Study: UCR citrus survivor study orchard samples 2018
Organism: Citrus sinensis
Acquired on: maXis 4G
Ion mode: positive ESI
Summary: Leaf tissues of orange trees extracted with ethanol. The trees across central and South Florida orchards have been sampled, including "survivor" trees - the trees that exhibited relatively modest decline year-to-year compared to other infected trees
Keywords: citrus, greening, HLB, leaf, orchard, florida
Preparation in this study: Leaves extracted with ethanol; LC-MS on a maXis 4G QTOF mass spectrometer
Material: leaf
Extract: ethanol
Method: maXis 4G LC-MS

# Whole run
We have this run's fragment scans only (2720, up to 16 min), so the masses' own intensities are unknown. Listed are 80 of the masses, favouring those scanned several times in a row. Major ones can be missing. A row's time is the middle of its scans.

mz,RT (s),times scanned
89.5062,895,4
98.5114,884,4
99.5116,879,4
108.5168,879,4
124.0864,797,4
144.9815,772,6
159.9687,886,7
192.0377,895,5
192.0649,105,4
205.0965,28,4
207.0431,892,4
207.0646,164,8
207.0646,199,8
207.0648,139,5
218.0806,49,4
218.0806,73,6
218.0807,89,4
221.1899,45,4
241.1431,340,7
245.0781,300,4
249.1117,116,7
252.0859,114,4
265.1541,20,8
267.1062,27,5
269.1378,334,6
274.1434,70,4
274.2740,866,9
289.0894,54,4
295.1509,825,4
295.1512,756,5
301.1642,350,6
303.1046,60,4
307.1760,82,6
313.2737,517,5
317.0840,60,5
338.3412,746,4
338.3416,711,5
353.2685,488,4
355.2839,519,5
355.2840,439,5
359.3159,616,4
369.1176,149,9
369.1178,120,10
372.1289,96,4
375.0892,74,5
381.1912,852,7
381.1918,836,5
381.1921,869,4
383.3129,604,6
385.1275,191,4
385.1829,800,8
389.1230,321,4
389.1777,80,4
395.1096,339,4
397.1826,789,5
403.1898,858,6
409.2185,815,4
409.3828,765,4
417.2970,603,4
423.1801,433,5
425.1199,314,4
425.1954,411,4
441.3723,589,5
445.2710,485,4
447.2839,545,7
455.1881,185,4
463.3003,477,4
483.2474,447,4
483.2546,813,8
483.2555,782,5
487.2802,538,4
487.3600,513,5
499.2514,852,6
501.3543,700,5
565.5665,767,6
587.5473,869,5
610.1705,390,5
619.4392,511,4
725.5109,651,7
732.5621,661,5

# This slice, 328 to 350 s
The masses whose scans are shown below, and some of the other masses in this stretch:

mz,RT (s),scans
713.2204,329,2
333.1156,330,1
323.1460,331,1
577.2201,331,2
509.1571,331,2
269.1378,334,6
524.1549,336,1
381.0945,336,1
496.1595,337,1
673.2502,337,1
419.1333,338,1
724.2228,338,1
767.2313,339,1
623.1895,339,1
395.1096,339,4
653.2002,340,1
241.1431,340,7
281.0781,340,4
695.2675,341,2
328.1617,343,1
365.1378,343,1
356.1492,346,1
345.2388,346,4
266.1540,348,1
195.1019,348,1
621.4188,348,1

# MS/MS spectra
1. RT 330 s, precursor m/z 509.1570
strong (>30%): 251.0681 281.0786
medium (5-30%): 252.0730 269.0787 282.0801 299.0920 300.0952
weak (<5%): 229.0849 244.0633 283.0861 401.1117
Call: Ion C29H26NaO7+, likely [M+Na]+ of C29H26O7; structure open. This scan alone may not settle the call. Confidence 0.79.
Peaks:
- 299.0920 = C17H15O5+

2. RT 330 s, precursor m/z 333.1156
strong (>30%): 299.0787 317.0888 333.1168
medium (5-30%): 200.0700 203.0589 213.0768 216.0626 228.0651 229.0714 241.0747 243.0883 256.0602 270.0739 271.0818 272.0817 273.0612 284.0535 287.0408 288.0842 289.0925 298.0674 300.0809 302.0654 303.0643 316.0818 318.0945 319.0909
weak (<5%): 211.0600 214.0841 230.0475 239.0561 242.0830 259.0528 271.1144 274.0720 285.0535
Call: Ion formula probably C17H18NO6+. What was isolated is the M+1 isotope of that ion. Confidence 0.50.

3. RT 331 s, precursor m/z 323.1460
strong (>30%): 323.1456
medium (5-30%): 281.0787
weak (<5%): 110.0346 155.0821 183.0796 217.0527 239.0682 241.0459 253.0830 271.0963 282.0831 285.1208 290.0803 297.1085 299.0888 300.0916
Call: Composition C15H24NaO6+; not identified further. This ion alone may not settle the call.

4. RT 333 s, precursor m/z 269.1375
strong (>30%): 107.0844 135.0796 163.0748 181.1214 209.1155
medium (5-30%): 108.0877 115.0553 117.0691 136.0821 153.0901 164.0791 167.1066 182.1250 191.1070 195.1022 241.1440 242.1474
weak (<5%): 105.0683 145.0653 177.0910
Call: Composition C14H21O5+; not identified further. Confidence 1.00.
Peaks:
- 107.0844 = C8H11+
- 117.0691 = C9H9+
- 135.0796 = C9H11O+
- 145.0653 = C10H9O+
- 153.0901 = C9H13O2+
- 163.0748 = C10H11O2+
- 167.1066 = C10H15O2+
- 181.1214 = C11H17O2+
- 191.1070 = C12H15O2+
- 195.1022 = C11H15O3+
- 209.1155 = C12H17O3+
- 241.1440 = C13H21O4+

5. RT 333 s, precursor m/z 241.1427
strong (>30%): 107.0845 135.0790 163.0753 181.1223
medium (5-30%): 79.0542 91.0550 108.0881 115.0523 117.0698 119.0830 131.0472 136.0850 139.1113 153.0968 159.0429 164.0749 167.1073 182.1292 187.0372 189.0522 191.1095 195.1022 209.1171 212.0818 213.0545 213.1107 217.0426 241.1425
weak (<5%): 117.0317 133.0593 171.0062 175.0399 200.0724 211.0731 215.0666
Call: Ion C13H21O4+, likely [M+H]+ of C13H20O4; structure open. Confidence 0.93.
Peaks:
- 79.0542 = C6H7+
- 91.0550 = C7H7+
- 107.0845 = C8H11+
- 117.0698 = C9H9+
- 135.0790 = C9H11O+
- 139.1113 = C9H15O+
- 163.0753 = C10H11O2+
- 181.1223 = C11H17O2+
- 209.1171 = C12H17O3+
- 213.1107 = C11H17O4+
- 241.1425 = precursor

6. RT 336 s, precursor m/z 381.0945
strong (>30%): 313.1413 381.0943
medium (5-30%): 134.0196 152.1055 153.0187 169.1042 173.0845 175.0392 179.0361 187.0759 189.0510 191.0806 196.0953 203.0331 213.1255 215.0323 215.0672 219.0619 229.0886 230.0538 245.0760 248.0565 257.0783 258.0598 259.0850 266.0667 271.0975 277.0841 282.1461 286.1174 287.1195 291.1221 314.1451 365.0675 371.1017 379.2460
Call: Ion formula probably C19H18NaO7+. This scan alone may not settle the call.

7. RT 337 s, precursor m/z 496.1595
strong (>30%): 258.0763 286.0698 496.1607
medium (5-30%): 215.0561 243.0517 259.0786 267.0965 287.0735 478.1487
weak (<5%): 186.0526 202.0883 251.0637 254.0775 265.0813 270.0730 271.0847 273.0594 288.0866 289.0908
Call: Ion C26H26NO9+, likely [M+H]+ of C26H25NO9; structure open. Confidence 0.75.
Possible structures for C26H25NO9 [M+H]+ (probability):
- 0.14 COc1cc(O)c2c(=O)c3ccc4c(c3n(C)c2c1)OC(CO)C(c1cc(OC)c(O)c(OC)c1)O4 (in silico)
- 0.86 none of these
Peaks:
- 215.0561 = C12H9NO3+•
- 258.0763 = C14H12NO4+
- 273.0594 = C11H13O8+
- 286.0698 = C15H12NO5+
- 288.0866 = C15H14NO5+
- 478.1487 = C26H24NO8+
- 496.1607 = precursor

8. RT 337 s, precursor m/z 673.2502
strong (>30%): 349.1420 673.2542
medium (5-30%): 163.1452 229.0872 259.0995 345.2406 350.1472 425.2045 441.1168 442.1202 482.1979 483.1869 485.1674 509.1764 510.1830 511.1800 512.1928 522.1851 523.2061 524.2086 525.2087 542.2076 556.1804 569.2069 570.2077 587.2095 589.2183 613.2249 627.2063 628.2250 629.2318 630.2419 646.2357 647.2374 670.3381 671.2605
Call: Precursor loses CH3NO to 628.2250, C12H20O10 to 349.1420.

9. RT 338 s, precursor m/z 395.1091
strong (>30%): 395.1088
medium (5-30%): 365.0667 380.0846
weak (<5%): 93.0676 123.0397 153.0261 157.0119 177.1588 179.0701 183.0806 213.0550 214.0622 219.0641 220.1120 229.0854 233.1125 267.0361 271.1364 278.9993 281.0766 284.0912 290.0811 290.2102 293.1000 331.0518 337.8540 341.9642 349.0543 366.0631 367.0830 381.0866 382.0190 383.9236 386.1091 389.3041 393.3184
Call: Ion C20H20NaO7+, likely [M+Na]+ of C20H20O7; structure open.

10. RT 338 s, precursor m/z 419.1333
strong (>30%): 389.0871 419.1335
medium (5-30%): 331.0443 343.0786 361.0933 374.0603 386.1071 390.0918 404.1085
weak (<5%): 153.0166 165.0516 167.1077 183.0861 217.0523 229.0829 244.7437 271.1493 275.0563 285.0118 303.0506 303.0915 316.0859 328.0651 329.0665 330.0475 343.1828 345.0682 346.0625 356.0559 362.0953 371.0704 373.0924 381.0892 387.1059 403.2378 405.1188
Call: [M+H]+ of C21H22O9: COc1ccc(-c2oc3c(OC)c(OC)c(OC)c(O)c3c(=O)c2OC)cc1OC, or an isomer much like it. Confidence 0.94.
Possible structures for C21H22O9 [M+H]+ (probability):
- 0.16 COc1ccc(-c2oc3c(OC)c(OC)c(OC)c(O)c3c(=O)c2OC)cc1OC
- 0.04 7-Hydroxy-3,3',4',5,6,8-hexamethoxyflavone, COc1ccc(-c2oc3c(OC)c(O)c(OC)c(OC)c3c(=O)c2OC)cc1OC
- 0.04 COc1ccc(-c2oc3c(O)c(OC)c(OC)c(OC)c3c(=O)c2OC)cc1OC
- 0.03 6-Hydroxy-3,3',4',5,7,8-hexamethoxyflavone, COc1ccc(-c2oc3c(OC)c(OC)c(O)c(OC)c3c(=O)c2OC)cc1OC
- 0.03 5-Hydroxy-3,6,7,8,2',4'-hexamethoxyflavone, COc1ccc(-c2oc3c(OC)c(OC)c(OC)c(O)c3c(=O)c2OC)c(OC)c1
- 0.70 none of these
Peaks:
- 153.0166 = C7H5O4+
- 183.0861 = C6H15O6+
- 303.0506 = C15H11O7+
- 331.0443 = C16H11O8+
- 343.0786 = C18H15O7+
- 373.0924 = C19H17O8+
- 387.1059 = C20H19O8+
- 389.0871 = C19H17O9+
- 404.1085 = C20H20O9+•
- 405.1188 = C20H21O9+
- 419.1335 = precursor

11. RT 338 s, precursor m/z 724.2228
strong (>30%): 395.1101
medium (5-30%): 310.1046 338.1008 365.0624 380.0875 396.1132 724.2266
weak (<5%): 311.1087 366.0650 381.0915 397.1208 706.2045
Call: Ion formula probably C36H38NO15+. Confidence 0.68.
Peaks:
- 310.1046 = C18H16NO4+
- 338.1008 = C19H16NO5+
- 365.0624 = C20H13O7+
- 395.1101 = C22H19O7+
- 397.1208 = C29H17O2+
- 724.2266 = precursor

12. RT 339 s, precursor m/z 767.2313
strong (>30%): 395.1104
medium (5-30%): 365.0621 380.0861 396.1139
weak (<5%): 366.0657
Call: Elutes with scan 9, and together they fit one molecule, C20H20O7, as [M+Na]+ there and [2M+Na]+ here. The ion is then C40H40NaO14+.

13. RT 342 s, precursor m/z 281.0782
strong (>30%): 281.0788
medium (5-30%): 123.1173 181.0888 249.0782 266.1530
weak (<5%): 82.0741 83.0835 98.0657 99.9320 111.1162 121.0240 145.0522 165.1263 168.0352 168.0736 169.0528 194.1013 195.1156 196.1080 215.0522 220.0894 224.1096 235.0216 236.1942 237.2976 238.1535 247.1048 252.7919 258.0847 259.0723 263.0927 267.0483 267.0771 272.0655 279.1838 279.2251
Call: Ion formula probably C15H14NaO4+. This scan alone may not settle the call.

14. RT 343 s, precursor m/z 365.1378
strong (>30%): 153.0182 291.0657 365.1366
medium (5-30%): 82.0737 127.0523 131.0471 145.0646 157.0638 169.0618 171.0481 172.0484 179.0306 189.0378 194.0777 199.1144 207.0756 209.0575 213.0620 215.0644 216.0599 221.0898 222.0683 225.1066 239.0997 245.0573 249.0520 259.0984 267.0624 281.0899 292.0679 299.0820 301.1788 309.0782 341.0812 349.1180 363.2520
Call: Ion C22H21O5+, likely [M+H]+ of C22H20O5; structure open.

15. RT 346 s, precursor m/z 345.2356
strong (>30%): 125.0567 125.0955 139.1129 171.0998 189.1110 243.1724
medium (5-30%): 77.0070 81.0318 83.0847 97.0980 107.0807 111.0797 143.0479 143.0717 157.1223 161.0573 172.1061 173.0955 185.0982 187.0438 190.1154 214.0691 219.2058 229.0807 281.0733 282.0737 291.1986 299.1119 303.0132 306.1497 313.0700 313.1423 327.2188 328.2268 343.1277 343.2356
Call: Low-mass fragments fit 107.0807 C3H11N2O2+, 83.0847 C6H11+.

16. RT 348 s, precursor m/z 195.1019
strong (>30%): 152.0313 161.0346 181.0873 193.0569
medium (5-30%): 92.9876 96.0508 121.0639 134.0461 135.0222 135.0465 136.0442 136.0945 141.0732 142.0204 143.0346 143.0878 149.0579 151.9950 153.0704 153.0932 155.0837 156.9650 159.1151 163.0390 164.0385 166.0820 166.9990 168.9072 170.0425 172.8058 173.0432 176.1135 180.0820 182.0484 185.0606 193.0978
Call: Ion formula probably C11H15O3+. Much of the strong signal is not assigned to this ion.

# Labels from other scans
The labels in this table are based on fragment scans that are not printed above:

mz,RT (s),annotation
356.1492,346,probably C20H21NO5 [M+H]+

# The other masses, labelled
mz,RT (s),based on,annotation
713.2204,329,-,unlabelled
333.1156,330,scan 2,perhaps an isotope peak of C17H18NO6+
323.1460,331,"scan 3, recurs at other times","probably C15H24NaO6+ (perhaps background, or a peak's tail)"
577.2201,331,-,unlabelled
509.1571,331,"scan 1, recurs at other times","probably C29H26O7 [M+Na]+ (perhaps background, or a peak's tail)"
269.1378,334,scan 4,C14H21O5+
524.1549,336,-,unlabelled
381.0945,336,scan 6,tentatively C19H18NaO7+
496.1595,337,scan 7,probably C26H25NO9 [M+H]+
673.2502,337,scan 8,unlabelled
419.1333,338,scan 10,"COc1ccc(-c2oc3c(OC)c(OC)c(OC)c(O)c3c(=O)c2OC)cc1OC or an isomer, C21H22O9 [M+H]+"
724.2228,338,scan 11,tentatively C36H38NO15+
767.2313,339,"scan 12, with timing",probably [2M+Na]+ of the molecule that gives 395.1096 (C20H20O7)
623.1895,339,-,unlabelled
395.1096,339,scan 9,probably C20H20O7 [M+Na]+
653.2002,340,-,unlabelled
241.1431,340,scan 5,probably C13H20O4 [M+H]+
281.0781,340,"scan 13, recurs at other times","tentatively C15H14NaO4+ (perhaps background, or a peak's tail)"
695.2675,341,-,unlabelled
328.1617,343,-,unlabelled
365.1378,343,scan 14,probably C22H20O5 [M+H]+
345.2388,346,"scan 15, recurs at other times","unlabelled (perhaps background, or a peak's tail)"
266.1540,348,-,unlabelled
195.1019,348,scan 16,tentatively C11H15O3+ (the spectrum may be mixed)
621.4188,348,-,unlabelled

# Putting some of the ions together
- At 339 s, 2 masses probably come from one molecule, C20H20O7: 395.1096 [M+Na]+ and 767.2313 [2M+Na]+.